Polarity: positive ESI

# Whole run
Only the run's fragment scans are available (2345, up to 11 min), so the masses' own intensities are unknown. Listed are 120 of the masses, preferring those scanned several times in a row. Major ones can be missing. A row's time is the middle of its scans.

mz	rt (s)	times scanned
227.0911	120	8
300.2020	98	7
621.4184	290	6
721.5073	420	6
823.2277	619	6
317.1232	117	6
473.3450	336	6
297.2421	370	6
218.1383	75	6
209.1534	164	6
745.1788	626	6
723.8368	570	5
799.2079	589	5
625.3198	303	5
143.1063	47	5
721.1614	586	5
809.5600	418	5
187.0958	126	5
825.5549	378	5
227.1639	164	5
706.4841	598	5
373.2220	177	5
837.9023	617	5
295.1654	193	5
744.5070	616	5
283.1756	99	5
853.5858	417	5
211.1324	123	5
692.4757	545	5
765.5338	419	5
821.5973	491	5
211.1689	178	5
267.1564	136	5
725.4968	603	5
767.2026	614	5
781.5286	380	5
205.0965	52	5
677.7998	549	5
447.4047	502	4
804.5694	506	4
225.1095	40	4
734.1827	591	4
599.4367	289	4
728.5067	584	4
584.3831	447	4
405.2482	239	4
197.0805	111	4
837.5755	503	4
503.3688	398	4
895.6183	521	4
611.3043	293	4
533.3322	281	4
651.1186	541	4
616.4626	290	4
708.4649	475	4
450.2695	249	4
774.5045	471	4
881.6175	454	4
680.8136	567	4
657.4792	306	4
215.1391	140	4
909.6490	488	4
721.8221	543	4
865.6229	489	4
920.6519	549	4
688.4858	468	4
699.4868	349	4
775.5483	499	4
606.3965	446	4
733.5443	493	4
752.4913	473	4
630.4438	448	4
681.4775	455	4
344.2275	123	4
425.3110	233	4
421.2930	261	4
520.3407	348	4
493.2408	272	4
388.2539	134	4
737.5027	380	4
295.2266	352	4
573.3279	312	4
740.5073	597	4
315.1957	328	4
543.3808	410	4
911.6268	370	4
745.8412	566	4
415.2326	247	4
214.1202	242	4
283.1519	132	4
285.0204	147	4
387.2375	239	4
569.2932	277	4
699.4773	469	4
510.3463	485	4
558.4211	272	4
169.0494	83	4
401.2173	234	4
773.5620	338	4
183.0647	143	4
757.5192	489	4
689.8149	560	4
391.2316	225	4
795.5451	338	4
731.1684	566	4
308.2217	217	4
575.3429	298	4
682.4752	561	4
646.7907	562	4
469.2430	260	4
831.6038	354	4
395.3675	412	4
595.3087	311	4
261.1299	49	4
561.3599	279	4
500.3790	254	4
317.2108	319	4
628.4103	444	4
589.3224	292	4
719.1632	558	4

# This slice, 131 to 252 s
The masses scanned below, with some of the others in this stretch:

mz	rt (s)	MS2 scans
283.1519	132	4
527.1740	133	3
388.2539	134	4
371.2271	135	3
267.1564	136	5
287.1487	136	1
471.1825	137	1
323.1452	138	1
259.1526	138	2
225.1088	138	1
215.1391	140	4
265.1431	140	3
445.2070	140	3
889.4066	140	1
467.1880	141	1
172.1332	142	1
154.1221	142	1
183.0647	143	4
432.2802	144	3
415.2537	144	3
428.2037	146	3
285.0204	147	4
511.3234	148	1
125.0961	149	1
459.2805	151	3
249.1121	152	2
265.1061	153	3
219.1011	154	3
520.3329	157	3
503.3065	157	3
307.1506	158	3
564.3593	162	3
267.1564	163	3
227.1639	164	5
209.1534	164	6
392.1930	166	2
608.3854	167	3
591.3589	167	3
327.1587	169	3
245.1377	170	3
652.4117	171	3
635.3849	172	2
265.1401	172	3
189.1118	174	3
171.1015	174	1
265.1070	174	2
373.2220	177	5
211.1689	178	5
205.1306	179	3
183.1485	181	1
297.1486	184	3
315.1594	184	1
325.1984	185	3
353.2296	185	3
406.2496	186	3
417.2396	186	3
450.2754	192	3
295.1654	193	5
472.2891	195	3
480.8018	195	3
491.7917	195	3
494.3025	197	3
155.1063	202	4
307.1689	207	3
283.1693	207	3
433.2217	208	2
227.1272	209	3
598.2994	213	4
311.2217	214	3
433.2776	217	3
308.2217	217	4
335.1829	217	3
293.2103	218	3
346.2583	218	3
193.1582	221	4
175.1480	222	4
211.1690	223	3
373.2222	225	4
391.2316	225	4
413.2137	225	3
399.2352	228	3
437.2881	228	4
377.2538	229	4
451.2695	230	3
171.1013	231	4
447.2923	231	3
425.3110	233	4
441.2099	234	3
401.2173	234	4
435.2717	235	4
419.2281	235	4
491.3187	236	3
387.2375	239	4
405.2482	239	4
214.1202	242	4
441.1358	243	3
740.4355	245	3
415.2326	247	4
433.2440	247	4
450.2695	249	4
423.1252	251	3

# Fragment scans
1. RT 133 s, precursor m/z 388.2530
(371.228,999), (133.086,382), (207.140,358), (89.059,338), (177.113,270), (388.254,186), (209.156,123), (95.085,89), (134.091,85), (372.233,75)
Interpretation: Tentatively Octaethylene glycol, OCCOCCOCCOCCOCCOCCOCCOCCO (C16H34O9, [M+NH4]+). A better scan would help confirm this. Confidence 0.56.
Assigned peaks:
- m/z 89.059 C4H9O2+
- m/z 95.085 C7H11+
- m/z 133.086 C6H13O3+
- m/z 177.113 C8H17O4+
- m/z 371.228 C16H35O9+ loss of NH3
- m/z 388.254 C16H38NO9+ (precursor)
Candidates for C16H34O9 [M+NH4]+, with the chance of each:
- Octaethylene glycol, OCCOCCOCCOCCOCCOCCOCCOCCO 0.56
- something else 0.44

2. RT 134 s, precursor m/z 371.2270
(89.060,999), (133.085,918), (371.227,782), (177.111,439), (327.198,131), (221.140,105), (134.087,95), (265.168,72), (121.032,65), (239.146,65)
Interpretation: Appears at about the same time as scan 1, and together they fit one molecule, C16H34O9, as [M+NH4]+ there and [M+H]+ here. So this ion is probably C16H35O9+.
Assigned peaks:
- m/z 89.060 C4H9O2+
- m/z 133.085 C6H13O3+
- m/z 177.111 C8H17O4+
- m/z 371.227 C16H35O9+ (precursor)

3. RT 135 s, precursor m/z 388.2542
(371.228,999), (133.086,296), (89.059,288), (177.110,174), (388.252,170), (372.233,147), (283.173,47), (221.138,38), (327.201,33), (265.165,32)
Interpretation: C16H34O9, seen as [M+NH4]+; assigned to Octaethylene glycol, OCCOCCOCCOCCOCCOCCOCCOCCO. Confidence 0.90. Class: Organooxygen compounds.
Assigned peaks:
- m/z 89.059 C4H9O2+ (*CCOCCO)
- m/z 133.086 C6H13O3+ (*CCOCCOCCO)
- m/z 371.228 C16H35O9+ loss of NH3
- m/z 388.252 C16H38NO9+ (precursor)
Candidates for C16H34O9 [M+NH4]+, with the chance of each:
- Octaethylene glycol, OCCOCCOCCOCCOCCOCCOCCOCCO 0.90
- something else 0.10

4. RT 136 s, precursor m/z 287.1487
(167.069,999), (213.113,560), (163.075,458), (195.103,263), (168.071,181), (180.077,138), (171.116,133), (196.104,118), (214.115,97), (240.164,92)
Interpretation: Ion formula probably C14H23O6+.

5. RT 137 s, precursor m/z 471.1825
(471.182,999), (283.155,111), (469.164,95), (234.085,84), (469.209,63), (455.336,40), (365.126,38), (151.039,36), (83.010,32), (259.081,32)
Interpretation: Ion formula probably C20H32NaO11+. This ion alone may not settle the call.

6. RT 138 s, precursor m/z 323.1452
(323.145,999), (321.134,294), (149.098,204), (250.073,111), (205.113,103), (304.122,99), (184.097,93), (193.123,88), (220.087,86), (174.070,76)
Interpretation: Ion formula probably C15H24NaO6+. A better scan would help confirm this.

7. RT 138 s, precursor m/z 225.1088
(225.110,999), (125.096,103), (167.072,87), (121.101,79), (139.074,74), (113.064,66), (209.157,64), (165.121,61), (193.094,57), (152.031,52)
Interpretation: Ion formula probably C10H18NaO4+. A better scan would help confirm this.

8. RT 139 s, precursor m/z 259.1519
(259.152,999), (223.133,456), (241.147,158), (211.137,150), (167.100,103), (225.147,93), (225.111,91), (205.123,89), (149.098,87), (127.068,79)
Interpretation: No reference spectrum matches. Formula: undetermined.

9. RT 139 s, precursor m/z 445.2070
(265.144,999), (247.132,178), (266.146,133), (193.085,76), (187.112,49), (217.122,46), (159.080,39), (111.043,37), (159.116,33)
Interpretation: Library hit: CC(C=CC1(O)C2(C)COC1(C)CC(OC1OC(CO)C(O)C(O)C1O)C2)=CC(=O)O; C21H32O10; [M+H]+. A positional isomer or stereoisomer could give the same spectrum. Belongs to Lipids and lipid-like molecules > Prenol lipids.
Assigned peaks:
- m/z 111.043 C6H7O2+
- m/z 159.080 C11H11O+
- m/z 159.116 C12H15+
- m/z 187.112 C13H15O+
- m/z 193.085 C11H13O3+
- m/z 217.122 C14H17O2+
- m/z 247.132 C15H19O3+
- m/z 265.144 C15H21O4+

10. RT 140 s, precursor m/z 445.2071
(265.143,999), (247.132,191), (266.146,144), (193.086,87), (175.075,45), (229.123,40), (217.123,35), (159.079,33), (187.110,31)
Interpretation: Level 2: C21H32O10 | [M+H]+ | CC(C=CC1(O)C2(C)COC1(C)CC(OC1OC(CO)C(O)C(O)C1O)C2)=CC(=O)O No standard was run, so an isomer is possible. Belongs to Prenol lipids.
Assigned peaks:
- m/z 187.110 C13H15O+
- m/z 193.086 C11H13O3+
- m/z 247.132 C15H19O3+
- m/z 265.143 C15H21O4+

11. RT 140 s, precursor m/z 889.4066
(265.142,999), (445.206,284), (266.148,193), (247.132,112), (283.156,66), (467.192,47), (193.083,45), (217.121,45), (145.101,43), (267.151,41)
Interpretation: Elutes with scan 9, and the two masses fit one molecule, C21H32O10, as [M+H]+ there and [2M+H]+ here. So this ion is probably C42H65O20+.
Assigned peaks:
- m/z 145.101 C11H13+
- m/z 247.132 C15H19O3+
- m/z 265.142 C15H21O4+
- m/z 445.206 C21H33O10+

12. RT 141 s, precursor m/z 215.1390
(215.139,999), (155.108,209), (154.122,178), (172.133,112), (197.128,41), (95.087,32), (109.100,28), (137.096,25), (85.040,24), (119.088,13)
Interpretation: Likely formula C10H18N2O3 ([M+H]+, ion C10H19N2O3+). A better scan would help confirm this. Confidence 0.92.
Assigned peaks:
- m/z 109.100 C8H13+
- m/z 137.096 C9H13O+ loss of CH6N2O2
- m/z 154.122 C9H16NO+ loss of CH3NO2
- m/z 172.133 C9H18NO2+ loss of HNCO
- m/z 197.128 C10H17N2O2+ loss of H2O
- m/z 215.139 C10H19N2O3+ (precursor)
Candidates for C10H18N2O3 [M+H]+, with the chance of each:
- Dethiobiotin, CC1NC(=O)NC1CCCCCC(=O)O 0.25
- something else 0.75

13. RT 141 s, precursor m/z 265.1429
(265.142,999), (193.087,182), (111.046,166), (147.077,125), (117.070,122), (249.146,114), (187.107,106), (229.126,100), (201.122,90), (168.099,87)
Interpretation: Ion formula probably C15H21O4+.

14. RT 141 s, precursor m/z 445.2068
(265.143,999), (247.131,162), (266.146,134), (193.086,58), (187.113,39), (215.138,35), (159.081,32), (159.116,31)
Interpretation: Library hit: CC(C=CC1(O)C2(C)COC1(C)CC(OC1OC(CO)C(O)C(O)C1O)C2)=CC(=O)O; C21H32O10; [M+H]+. Stereochemistry is not determined. Compound class: Lipids and lipid-like molecules > Prenol lipids.
Assigned peaks:
- m/z 193.086 C11H13O3+
- m/z 247.131 C15H19O3+
- m/z 265.143 C15H21O4+

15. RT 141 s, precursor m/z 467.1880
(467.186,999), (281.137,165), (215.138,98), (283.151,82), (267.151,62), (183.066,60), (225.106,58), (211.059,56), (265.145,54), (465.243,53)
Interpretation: Comes out with scan 9, and the two masses fit one molecule, C21H32O10, as [M+H]+ there and [M+Na]+ here. That would make the ion C21H32NaO10+.

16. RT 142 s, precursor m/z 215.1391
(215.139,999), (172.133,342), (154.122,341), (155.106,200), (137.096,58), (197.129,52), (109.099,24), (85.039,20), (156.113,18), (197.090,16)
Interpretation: Composition C10H19N2O3+; not identified further. Confidence 1.00.
Assigned peaks:
- m/z 85.039 C3H5N2O+
- m/z 137.096 C9H13O+ loss of CH6N2O2
- m/z 154.122 C9H16NO+ loss of CH3NO2
- m/z 155.106 C9H15O2+ loss of CH4N2O
- m/z 172.133 C9H18NO2+ loss of HNCO
- m/z 215.139 C10H19N2O3+ (precursor)

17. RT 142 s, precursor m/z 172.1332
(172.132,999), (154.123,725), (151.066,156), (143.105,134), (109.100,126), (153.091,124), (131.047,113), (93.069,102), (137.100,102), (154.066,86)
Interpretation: [M+H]+ of C9H17NO2; a weak lead is gabapentin, NCC1(CC(=O)O)CCCCC1 or something close to it.

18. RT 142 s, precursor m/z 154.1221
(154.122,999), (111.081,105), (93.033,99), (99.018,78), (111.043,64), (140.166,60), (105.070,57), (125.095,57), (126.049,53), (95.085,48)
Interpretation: Ion formula probably C9H16NO+. A better scan would help confirm this.

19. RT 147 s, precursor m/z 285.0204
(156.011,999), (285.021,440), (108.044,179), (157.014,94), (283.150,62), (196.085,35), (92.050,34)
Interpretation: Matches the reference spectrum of Sulfachloropyridazine. Formula C10H9ClN4O2S, ion [M+H]+, structure c1cc(S(=O)(=O)Nc2ccc(Cl)nn2)ccc1N. Could also be Sulfaclozine (Nc1ccc(S(=O)(=O)Nc2cncc(Cl)n2)cc1). (Benzene and substituted derivatives).
Assigned peaks:
- m/z 92.050 C6H6N+
- m/z 108.044 C6H6NO+
- m/z 156.011 C6H6NO2S+
- m/z 285.021 C10H10ClN4O2S+ (precursor)

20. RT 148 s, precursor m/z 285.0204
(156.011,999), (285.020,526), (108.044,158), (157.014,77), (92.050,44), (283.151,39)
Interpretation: C10H9ClN4O2S, seen as [M+H]+; assigned to Sulfachloropyridazine, Nc1ccc(S(=O)(=O)Nc2ccc(Cl)nn2)cc1. Confidence 0.91. Class: Benzene and substituted derivatives.
Assigned peaks:
- m/z 92.050 C6H6N+ (*c1ccc(N)cc1)
- m/z 108.044 C6H6NO+
- m/z 156.011 C6H6NO2S+ (*S(=O)(=O)c1ccc(N)cc1)
- m/z 285.020 C10H10ClN4O2S+ (precursor)
Candidates for C10H9ClN4O2S [M+H]+, with the chance of each:
- Sulfachloropyridazine, Nc1ccc(S(=O)(=O)Nc2ccc(Cl)nn2)cc1 0.91
- Sulfaclozine, Nc1ccc(S(=O)(=O)Nc2cncc(Cl)n2)cc1 0.04
- something else 0.05

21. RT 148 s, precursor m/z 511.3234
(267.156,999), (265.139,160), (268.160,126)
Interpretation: Composition C26H48NaO8+; not identified further. Confidence 0.98.
Assigned peaks:
- m/z 265.139 C13H22NaO4+
- m/z 267.156 C13H24NaO4+

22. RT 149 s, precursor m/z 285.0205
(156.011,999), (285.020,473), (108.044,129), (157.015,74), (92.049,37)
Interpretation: C10H9ClN4O2S, seen as [M+H]+; assigned to Sulfachloropyridazine, Nc1ccc(S(=O)(=O)Nc2ccc(Cl)nn2)cc1. Confidence 0.91. Class: Benzene and substituted derivatives.
Assigned peaks:
- m/z 108.044 C6H6NO+
- m/z 156.011 C6H6NO2S+ (*S(=O)(=O)c1ccc(N)cc1)
- m/z 285.020 C10H10ClN4O2S+ (precursor)
Candidates for C10H9ClN4O2S [M+H]+, with the chance of each:
- Sulfachloropyridazine, Nc1ccc(S(=O)(=O)Nc2ccc(Cl)nn2)cc1 0.91
- Sulfaclozine, Nc1ccc(S(=O)(=O)Nc2cncc(Cl)n2)cc1 0.04
- something else 0.05

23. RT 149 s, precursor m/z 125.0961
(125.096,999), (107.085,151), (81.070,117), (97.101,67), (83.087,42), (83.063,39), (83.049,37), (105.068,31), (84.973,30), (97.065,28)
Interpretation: Composition C8H13O+; not identified further. Confidence 1.00.
Assigned peaks:
- m/z 81.070 C6H9+ loss of C2H4O
- m/z 83.049 C5H7O+ loss of C3H6
- m/z 97.065 C6H9O+ loss of C2H4
- m/z 97.101 C7H13+ loss of CO
- m/z 107.085 C8H11+ loss of H2O
- m/z 125.096 C8H13O+ (precursor)

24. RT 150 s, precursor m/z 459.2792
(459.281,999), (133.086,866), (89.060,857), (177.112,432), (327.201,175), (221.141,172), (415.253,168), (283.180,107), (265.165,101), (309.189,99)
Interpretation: Formula C20H42O11, ion [M+H]+. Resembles decaethylene glycol (OCCOCCOCCOCCOCCOCCOCCOCCOCCOCCO) but not peak for peak; possibly an isomer. Compound class: Organic oxygen compounds > Organooxygen compounds.
Assigned peaks:
- m/z 89.060 C4H9O2+
- m/z 133.086 C6H13O3+
- m/z 177.112 C8H17O4+
- m/z 265.165 C12H25O6+
- m/z 309.189 C14H29O7+
- m/z 327.201 C14H31O8+
- m/z 415.253 C18H39O10+ loss of C2H4O
- m/z 459.281 C20H43O11+ (precursor)

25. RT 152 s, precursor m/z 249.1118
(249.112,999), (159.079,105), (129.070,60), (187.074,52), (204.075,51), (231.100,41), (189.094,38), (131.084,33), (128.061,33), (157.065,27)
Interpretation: Composition C14H17O4+; not identified further. Confidence 1.00.
Assigned peaks:
- m/z 128.061 C10H8+•
- m/z 129.070 C10H9+
- m/z 157.065 C11H9O+ loss of C3H8O3
- m/z 159.079 C11H11O+ loss of C3H6O3
- m/z 187.074 C12H11O2+ loss of C2H6O2
- m/z 231.100 C14H15O3+ loss of H2O
- m/z 249.112 C14H17O4+ (precursor)

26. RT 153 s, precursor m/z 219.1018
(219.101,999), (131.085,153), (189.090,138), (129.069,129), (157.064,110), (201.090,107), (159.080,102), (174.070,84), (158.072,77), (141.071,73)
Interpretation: Composition C13H15O3+; not identified further. Confidence 1.00.
Assigned peaks:
- m/z 129.069 C10H9+ loss of C3H6O3
- m/z 131.085 C10H11+ loss of C3H4O3
- m/z 157.064 C11H9O+ loss of C2H6O2
- m/z 158.072 C11H10O+•
- m/z 159.080 C11H11O+ loss of C2H4O2
- m/z 189.090 C12H13O2+ loss of CH2O
- m/z 201.090 C13H13O2+ loss of H2O
- m/z 219.101 C13H15O3+ (precursor)

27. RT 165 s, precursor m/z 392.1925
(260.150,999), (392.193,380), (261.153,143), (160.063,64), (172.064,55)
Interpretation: Likely formula C18H25N5O5 ([M+H]+, ion C18H26N5O5+). Confidence 0.97. Class: Purine nucleosides.
Assigned peaks:
- m/z 260.150 C13H18N5O+
- m/z 392.193 C18H26N5O5+ (precursor)
Candidates for C18H25N5O5 [M+H]+, with the chance of each:
- CCCCCC(O)c1cnc2c3ncn(C4OC(CO)C(O)C4O)c3ncn12 (in silico) 0.19
- CCCCCC(O)C#Cc1nc(N)c2ncn(C3OC(CO)C(O)C3O)c2n1 0.12
- something else 0.69

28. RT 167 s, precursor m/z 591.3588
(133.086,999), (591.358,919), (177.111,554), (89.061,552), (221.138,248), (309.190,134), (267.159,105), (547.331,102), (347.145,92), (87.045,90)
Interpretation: C26H54O14, seen as [M+H]+; assigned to HO-PEG13-OH, OCCOCCOCCOCCOCCOCCOCCOCCOCCOCCOCCOCCOCCO. Confidence 0.90. Class: Organooxygen compounds.
Assigned peaks:
- m/z 133.086 C6H13O3+ (*CCOCCOCCO)
- m/z 177.111 C8H17O4+ (*CCOCCOCCOCCO)
- m/z 221.138 C10H21O5+ (*CCOCCOCCOCCOCCO)
- m/z 267.159 C15H23O4+
- m/z 309.190 C14H29O7+ (*CCOCCOCCOCCOCCOCCOCCO)
- m/z 547.331 C24H51O13+ loss of C2H4O
- m/z 591.358 C26H55O14+ (precursor)
Candidates for C26H54O14 [M+H]+, with the chance of each:
- HO-PEG13-OH, OCCOCCOCCOCCOCCOCCOCCOCCOCCOCCOCCOCCOCCO 0.90
- something else 0.10

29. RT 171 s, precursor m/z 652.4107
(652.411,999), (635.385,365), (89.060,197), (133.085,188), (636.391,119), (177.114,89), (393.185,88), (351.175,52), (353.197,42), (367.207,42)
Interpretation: Composition C28H62NO15+; not identified further. Confidence 0.99. Class: Organooxygen compounds.
Assigned peaks:
- m/z 89.060 C4H9O2+
- m/z 133.085 C6H13O3+
- m/z 177.114 C11H15NO+•
- m/z 353.197 C22H27NO3+•
- m/z 635.385 C28H59O15+ loss of NH3
- m/z 652.411 C28H62NO15+ (precursor)

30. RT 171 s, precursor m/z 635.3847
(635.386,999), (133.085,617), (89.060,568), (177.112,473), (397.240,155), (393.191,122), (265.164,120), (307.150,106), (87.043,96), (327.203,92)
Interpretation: Likely HO-PEG14-OH, OCCOCCOCCOCCOCCOCCOCCOCCOCCOCCOCCOCCOCCOCCO (C28H58O15, [M+H]+). Confidence 0.78. Class: Organooxygen compounds. A better scan would help confirm this.
Assigned peaks:
- m/z 89.060 C4H9O2+ (*CCOCCO)
- m/z 133.085 C6H13O3+ (*CCOCCOCCO)
- m/z 177.112 C8H17O4+ (*CCOCCOCCOCCO)
- m/z 265.164 C12H25O6+ (*CCOCCOCCOCCOCCOCCO)
- m/z 635.386 C28H59O15+ (precursor)
Candidates for C28H58O15 [M+H]+, with the chance of each:
- HO-PEG14-OH, OCCOCCOCCOCCOCCOCCOCCOCCOCCOCCOCCOCCOCCOCCO 0.78
- COC(COCCO)COCC(COCC(COCC(COCC(COCC(COCCO)OC)OC)OC)OC)OC 0.04
- something else 0.18

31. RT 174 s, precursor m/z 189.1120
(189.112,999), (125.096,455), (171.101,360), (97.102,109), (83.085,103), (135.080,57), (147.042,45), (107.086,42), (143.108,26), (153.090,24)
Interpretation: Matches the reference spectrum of Azelaic acid. Formula C9H16O4, ion [M+H]+, structure O=C(O)CCCCCCCC(=O)O. Lipid shorthand: FA 9:1;O2. Belongs to Lipids and lipid-like molecules / Fatty Acyls.
Assigned peaks:
- m/z 83.085 C6H11+
- m/z 97.102 C7H13+ loss of C2H4O4
- m/z 107.086 C8H11+
- m/z 125.096 C8H13O+ loss of CH2O2 + H2O
- m/z 135.080 C9H11O+ loss of 3 H2O
- m/z 153.090 C9H13O2+ loss of 2 H2O
- m/z 171.101 C9H15O3+ loss of H2O
- m/z 189.112 C9H17O4+ (precursor)

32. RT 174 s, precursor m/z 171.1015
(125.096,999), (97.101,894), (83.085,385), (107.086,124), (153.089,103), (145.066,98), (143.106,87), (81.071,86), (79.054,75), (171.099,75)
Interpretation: Elutes with scan 31, and together they fit one molecule, C9H16O4, as [M+H]+ there and [M+H-H2O]+ here. The ion is then C9H15O3+.
Assigned peaks:
- m/z 79.054 C6H7+ loss of C3H8O3
- m/z 83.085 C6H11+ loss of C3H4O3
- m/z 97.101 C7H13+ loss of C2H2O3
- m/z 107.086 C8H11+ loss of CH2O2 + H2O
- m/z 125.096 C8H13O+ loss of CH2O2
- m/z 143.106 C8H15O2+ loss of CO
Candidates for C9H14O3 [M+H]+, with the chance of each:
- 3-butyl-3-methyloxolane-2,5-dione, CCCCC1(C)CC(=O)OC1=O 0.06
- 4-butyloxane-2,6-dione, CCCCC1CC(=O)OC(=O)C1 0.04
- something else 0.90

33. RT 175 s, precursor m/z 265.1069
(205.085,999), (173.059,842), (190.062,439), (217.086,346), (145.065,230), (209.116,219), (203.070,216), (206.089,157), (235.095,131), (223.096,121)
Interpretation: Composition C14H17O5+; not identified further. Confidence 1.00.
Assigned peaks:
- m/z 145.065 C10H9O+
- m/z 173.059 C11H9O2+ loss of C3H8O3
- m/z 190.062 C11H10O3+•
- m/z 203.070 C12H11O3+ loss of C2H6O2
- m/z 205.085 C12H13O3+ loss of C2H4O2
- m/z 209.116 C12H17O3+ loss of C2O2
- m/z 217.086 C13H13O3+ loss of CH4O2
- m/z 223.096 C12H15O4+ loss of C2H2O
- m/z 235.095 C13H15O4+ loss of CH2O

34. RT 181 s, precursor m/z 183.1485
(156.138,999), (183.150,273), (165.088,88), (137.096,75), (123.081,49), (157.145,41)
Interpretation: Likely formula C10H18N2O ([M+H]+, ion C10H19N2O+). Confidence 0.90.
Assigned peaks:
- m/z 123.081 C8H11O+ loss of C2H8N2
- m/z 137.096 C9H13O+ loss of CH6N2
- m/z 156.138 C9H18NO+ loss of HCN
- m/z 183.150 C10H19N2O+ (precursor)
Candidates for C10H18N2O [M+H]+, with the chance of each:
- 2-methyl-2-(oxolan-2-ylmethylamino)butanenitrile, CCC(C)(C#N)NCC1CCCO1 0.04
- 2-(oxolan-2-ylmethylamino)pentanenitrile, CCCC(C#N)NCC1CCCO1 0.03
- CN(CC1CCCO1)C(C)(C)C#N 0.03
- something else 0.90

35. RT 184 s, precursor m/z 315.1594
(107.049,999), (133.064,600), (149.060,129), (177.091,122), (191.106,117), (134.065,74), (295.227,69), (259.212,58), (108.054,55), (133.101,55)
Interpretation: Composition C19H23O4+; not identified further. Confidence 1.00. Class: Diarylheptanoids.
Assigned peaks:
- m/z 107.049 C7H7O+
- m/z 133.064 C9H9O+
- m/z 133.101 C10H13+
- m/z 149.060 C9H9O2+
- m/z 177.091 C11H13O2+
- m/z 191.106 C12H15O2+

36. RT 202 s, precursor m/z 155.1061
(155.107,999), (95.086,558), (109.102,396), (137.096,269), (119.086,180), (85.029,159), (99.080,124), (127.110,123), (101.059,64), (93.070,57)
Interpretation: Likely formula C9H14O2 ([M+H]+, ion C9H15O2+). Confidence 0.97. Class: Lactones.
Assigned peaks:
- m/z 85.029 C4H5O2+ loss of C5H10
- m/z 93.070 C7H9+ loss of C2H6O2
- m/z 95.086 C7H11+ loss of C2H4O2
- m/z 99.080 C6H11O+ loss of C3H4O
- m/z 101.059 C5H9O2+ loss of C4H6
- m/z 109.102 C8H13+ loss of CH2O2
- m/z 119.086 C9H11+ loss of 2 H2O
- m/z 137.096 C9H13O+ loss of H2O
- m/z 155.107 C9H15O2+ (precursor)
Candidates for C9H14O2 [M+H]+, with the chance of each:
- Octahydrocoumarin, trans-(-)-, O=C1CCC2CCCCC2O1 0.33
- 5-pent-1-enyloxolan-2-one, CCCC=CC1CCC(=O)O1 0.18
- 5-(3-methylbut-1-enyl)oxolan-2-one, CC(C)C=CC1CCC(=O)O1 0.05
- 5-(2,2-dimethylcyclopropyl)oxolan-2-one, CC1(C)CC1C1CCC(=O)O1 0.03
- something else 0.41

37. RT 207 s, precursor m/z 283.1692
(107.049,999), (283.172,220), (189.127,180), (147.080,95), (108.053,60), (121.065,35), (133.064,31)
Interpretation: Composition C19H23O2+; not identified further. Confidence 1.00.
Assigned peaks:
- m/z 107.049 C7H7O+
- m/z 147.080 C10H11O+
- m/z 189.127 C13H17O+ loss of C6H6O
Candidates for C19H24O3 [M+H-H2O]+, with the chance of each:
- Centrolobol, Oc1ccc(CCCCC(O)CCc2ccc(O)cc2)cc1 0.10
- something else 0.90

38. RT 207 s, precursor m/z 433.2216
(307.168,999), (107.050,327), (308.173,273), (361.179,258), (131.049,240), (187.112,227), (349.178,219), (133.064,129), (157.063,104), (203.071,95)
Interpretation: Likely formula C24H32O7 ([M+H]+, ion C24H33O7+). Confidence 0.99.
Assigned peaks:
- m/z 107.050 C7H7O+
- m/z 131.049 C9H7O+
- m/z 133.064 C9H9O+
- m/z 187.112 C13H15O+
- m/z 307.168 C21H23O2+
- m/z 349.178 C23H25O3+
- m/z 361.179 C24H25O3+

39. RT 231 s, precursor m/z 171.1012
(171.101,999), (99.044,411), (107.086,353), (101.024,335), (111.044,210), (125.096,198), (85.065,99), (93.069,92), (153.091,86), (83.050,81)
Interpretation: Likely formula C9H14O3 ([M+H]+, ion C9H15O3+). Confidence 0.94.
Assigned peaks:
- m/z 83.050 C5H7O+ loss of C4H8O2
- m/z 85.065 C5H9O+ loss of C4H6O2
- m/z 93.069 C7H9+ loss of C2H6O3
- m/z 99.044 C5H7O2+ loss of C4H8O
- m/z 107.086 C8H11+ loss of CH2O2 + H2O
- m/z 111.044 C6H7O2+ loss of C3H8O
- m/z 125.096 C8H13O+ loss of CH2O2
- m/z 153.091 C9H13O2+ loss of H2O
- m/z 171.101 C9H15O3+ (precursor)

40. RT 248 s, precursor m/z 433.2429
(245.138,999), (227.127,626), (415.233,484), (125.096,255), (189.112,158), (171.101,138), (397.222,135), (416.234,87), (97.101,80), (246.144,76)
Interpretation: Ion formula probably C21H37O9+.
Assigned peaks:
- m/z 97.101 C7H13+
- m/z 125.096 C8H13O+
- m/z 171.101 C9H15O3+
- m/z 189.112 C9H17O4+
- m/z 227.127 C12H19O4+
- m/z 245.138 C12H21O5+
- m/z 397.222 C21H33O7+ loss of 2 H2O
- m/z 415.233 C21H35O8+ loss of H2O

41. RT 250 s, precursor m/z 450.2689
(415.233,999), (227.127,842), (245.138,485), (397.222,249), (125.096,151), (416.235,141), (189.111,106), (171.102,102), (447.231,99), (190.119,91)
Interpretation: Ion formula probably C21H40NO9+.
Assigned peaks:
- m/z 125.096 C8H13O+
- m/z 171.102 C9H15O3+
- m/z 189.111 C9H17O4+
- m/z 227.127 C12H19O4+
- m/z 245.138 C12H21O5+
- m/z 397.222 C21H33O7+ loss of 2 H2O + NH3
- m/z 415.233 C21H35O8+ loss of H2O + NH3

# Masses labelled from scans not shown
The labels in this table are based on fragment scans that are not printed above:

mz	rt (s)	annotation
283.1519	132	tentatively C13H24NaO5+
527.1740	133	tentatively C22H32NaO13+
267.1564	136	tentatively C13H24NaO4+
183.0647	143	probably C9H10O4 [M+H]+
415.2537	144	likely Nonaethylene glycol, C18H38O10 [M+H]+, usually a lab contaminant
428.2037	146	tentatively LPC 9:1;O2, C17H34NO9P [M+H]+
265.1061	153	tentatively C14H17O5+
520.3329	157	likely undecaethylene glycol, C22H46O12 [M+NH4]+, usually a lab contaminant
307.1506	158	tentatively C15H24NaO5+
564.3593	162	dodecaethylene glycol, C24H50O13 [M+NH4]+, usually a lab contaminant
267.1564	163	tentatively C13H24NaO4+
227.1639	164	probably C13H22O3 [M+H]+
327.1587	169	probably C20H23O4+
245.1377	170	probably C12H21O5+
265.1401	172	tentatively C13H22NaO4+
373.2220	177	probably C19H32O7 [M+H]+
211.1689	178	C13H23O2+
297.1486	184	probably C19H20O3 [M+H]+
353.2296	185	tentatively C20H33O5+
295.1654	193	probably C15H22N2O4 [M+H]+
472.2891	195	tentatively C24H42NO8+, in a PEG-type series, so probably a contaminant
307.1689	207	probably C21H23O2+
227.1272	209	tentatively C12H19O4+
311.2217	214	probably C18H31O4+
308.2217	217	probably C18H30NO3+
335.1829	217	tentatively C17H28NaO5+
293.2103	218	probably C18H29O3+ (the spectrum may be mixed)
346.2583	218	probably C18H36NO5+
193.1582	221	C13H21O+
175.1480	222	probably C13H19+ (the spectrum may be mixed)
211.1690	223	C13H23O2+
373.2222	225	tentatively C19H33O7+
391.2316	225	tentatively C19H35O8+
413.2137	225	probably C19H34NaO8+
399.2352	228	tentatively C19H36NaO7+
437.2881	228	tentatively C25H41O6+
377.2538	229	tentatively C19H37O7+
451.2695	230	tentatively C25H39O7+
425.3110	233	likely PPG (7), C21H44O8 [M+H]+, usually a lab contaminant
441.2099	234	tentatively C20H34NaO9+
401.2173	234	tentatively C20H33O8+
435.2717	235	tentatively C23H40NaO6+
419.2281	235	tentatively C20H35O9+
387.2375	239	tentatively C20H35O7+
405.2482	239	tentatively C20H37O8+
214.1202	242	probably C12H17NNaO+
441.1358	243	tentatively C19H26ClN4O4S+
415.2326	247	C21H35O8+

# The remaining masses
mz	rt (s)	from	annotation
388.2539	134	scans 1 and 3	Octaethylene glycol, C16H34O9 [M+NH4]+, usually a lab contaminant
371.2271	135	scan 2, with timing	probably [M+H]+ of the molecule that gives 388.2539 (Octaethylene glycol), usually a lab contaminant
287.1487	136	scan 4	tentatively C14H23O6+
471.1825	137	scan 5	tentatively C20H32NaO11+
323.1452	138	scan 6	tentatively C15H24NaO6+
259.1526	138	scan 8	unassigned
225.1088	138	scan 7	tentatively C10H18NaO4+
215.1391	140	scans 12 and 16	probably C10H18N2O3 [M+H]+
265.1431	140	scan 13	tentatively C15H21O4+
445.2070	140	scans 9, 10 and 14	putatively CC(C=CC1(O)C2(C)COC1(C)CC(OC1OC(CO)C(O)C(O)C1O)C2)=CC(=O)O or an isomer, C21H32O10 [M+H]+
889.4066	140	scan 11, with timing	probably [2M+H]+ of the molecule that gives 445.2070 (C21H32O10)
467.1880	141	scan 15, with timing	probably [M+Na]+ of the molecule that gives 445.2070 (C21H32O10)
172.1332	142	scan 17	tentatively gabapentin or an isomer, C9H17NO2 [M+H]+
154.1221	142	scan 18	tentatively C9H16NO+
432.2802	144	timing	probably [M+NH4]+ of the molecule that gives 415.2537 (likely Nonaethylene glycol), usually a lab contaminant
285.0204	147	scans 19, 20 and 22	putatively Sulfachloropyridazine or an isomer, C10H9ClN4O2S [M+H]+, often an added standard
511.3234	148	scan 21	C26H48NaO8+
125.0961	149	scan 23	C8H13O+
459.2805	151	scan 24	tentatively decaethylene glycol or an isomer, C20H42O11 [M+H]+, usually a lab contaminant
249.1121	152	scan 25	C14H17O4+
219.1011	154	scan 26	C13H15O3+
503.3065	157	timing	probably [M+H]+ of the molecule that gives 520.3329 (likely undecaethylene glycol), usually a lab contaminant
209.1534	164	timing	probably [M+H-H2O]+ of the molecule that gives 227.1639 (C13H22O3)
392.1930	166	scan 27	probably C18H25N5O5 [M+H]+
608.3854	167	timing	probably [M+NH4]+ of the molecule that gives 591.3589 (HO-PEG13-OH), usually a lab contaminant
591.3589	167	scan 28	HO-PEG13-OH, C26H54O14 [M+H]+, usually a lab contaminant
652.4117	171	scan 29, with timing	probably [M+NH4]+ of the molecule that gives 635.3849 (likely HO-PEG14-OH), usually a lab contaminant
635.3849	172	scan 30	likely HO-PEG14-OH, C28H58O15 [M+H]+, usually a lab contaminant
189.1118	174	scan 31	putatively Azelaic acid, C9H16O4 [M+H]+
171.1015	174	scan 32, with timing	probably [M+H-H2O]+ of the molecule that gives 189.1118 (putatively Azelaic acid)
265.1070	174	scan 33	C14H17O5+
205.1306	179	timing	probably [M+Na]+ of the molecule that gives 183.1485 (C10H18N2O)
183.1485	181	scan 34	probably C10H18N2O [M+H]+
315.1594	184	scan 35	C19H23O4+
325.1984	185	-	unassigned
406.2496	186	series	likely an ethoxylated polymer, in a series 44.026 Da apart in neutral mass
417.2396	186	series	likely an ethoxylated polymer, in a series 44.026 Da apart in neutral mass
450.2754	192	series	likely an ethoxylated polymer, in a series 44.026 Da apart in neutral mass
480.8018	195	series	likely an ethoxylated polymer, in a series 44.026 Da apart in neutral mass
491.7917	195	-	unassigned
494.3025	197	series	likely an ethoxylated polymer, in a series 44.026 Da apart in neutral mass
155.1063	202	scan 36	probably C9H14O2 [M+H]+
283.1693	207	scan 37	C19H23O2+
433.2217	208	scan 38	probably C24H32O7 [M+H]+
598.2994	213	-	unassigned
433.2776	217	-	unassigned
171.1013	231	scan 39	probably C9H14O3 [M+H]+
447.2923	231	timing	probably [M+Na]+ of the molecule that gives 425.3110 (likely PPG (7)), usually a lab contaminant
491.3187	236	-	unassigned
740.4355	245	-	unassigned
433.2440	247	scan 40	tentatively C21H37O9+
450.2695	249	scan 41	tentatively C21H40NO9+
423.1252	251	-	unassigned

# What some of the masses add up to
- At 134 s, 2 masses probably come from one molecule, Octaethylene glycol (C16H34O9), usually a lab contaminant: 388.2539 [M+NH4]+ and 371.2271 [M+H]+.
- At 140 s, 3 masses probably come from one molecule, putatively CC(C=CC1(O)C2(C)COC1(C)CC(OC1OC(CO)C(O)C(O)C1O)C2)=CC(=O)O or an isomer (C21H32O10): 445.2070 [M+H]+, 467.1880 [M+Na]+ and 889.4066 [2M+H]+.
- At 144 s, 2 masses probably come from one molecule, likely Nonaethylene glycol (C18H38O10), usually a lab contaminant: 415.2537 [M+H]+ and 432.2802 [M+NH4]+.
- At 157 s, 2 masses probably come from one molecule, likely undecaethylene glycol (C22H46O12), usually a lab contaminant: 520.3329 [M+NH4]+ and 503.3065 [M+H]+.
- At 164 s, 2 masses probably come from one molecule, C13H22O3: 227.1639 [M+H]+ and 209.1534 [M+H-H2O]+.
- At 167 s, 2 masses probably come from one molecule, HO-PEG13-OH (C26H54O14), usually a lab contaminant: 591.3589 [M+H]+ and 608.3854 [M+NH4]+.
- At 172 s, 2 masses probably come from one molecule, likely HO-PEG14-OH (C28H58O15), usually a lab contaminant: 635.3849 [M+H]+ and 652.4117 [M+NH4]+.
- At 174 s, 2 masses probably come from one molecule, putatively Azelaic acid (C9H16O4): 189.1118 [M+H]+ and 171.1015 [M+H-H2O]+.
- At 181 s, 2 masses probably come from one molecule, C10H18N2O: 183.1485 [M+H]+ and 205.1306 [M+Na]+.
- At 233 s, 2 masses probably come from one molecule, likely PPG (7) (C21H44O8), usually a lab contaminant: 425.3110 [M+H]+ and 447.2923 [M+Na]+.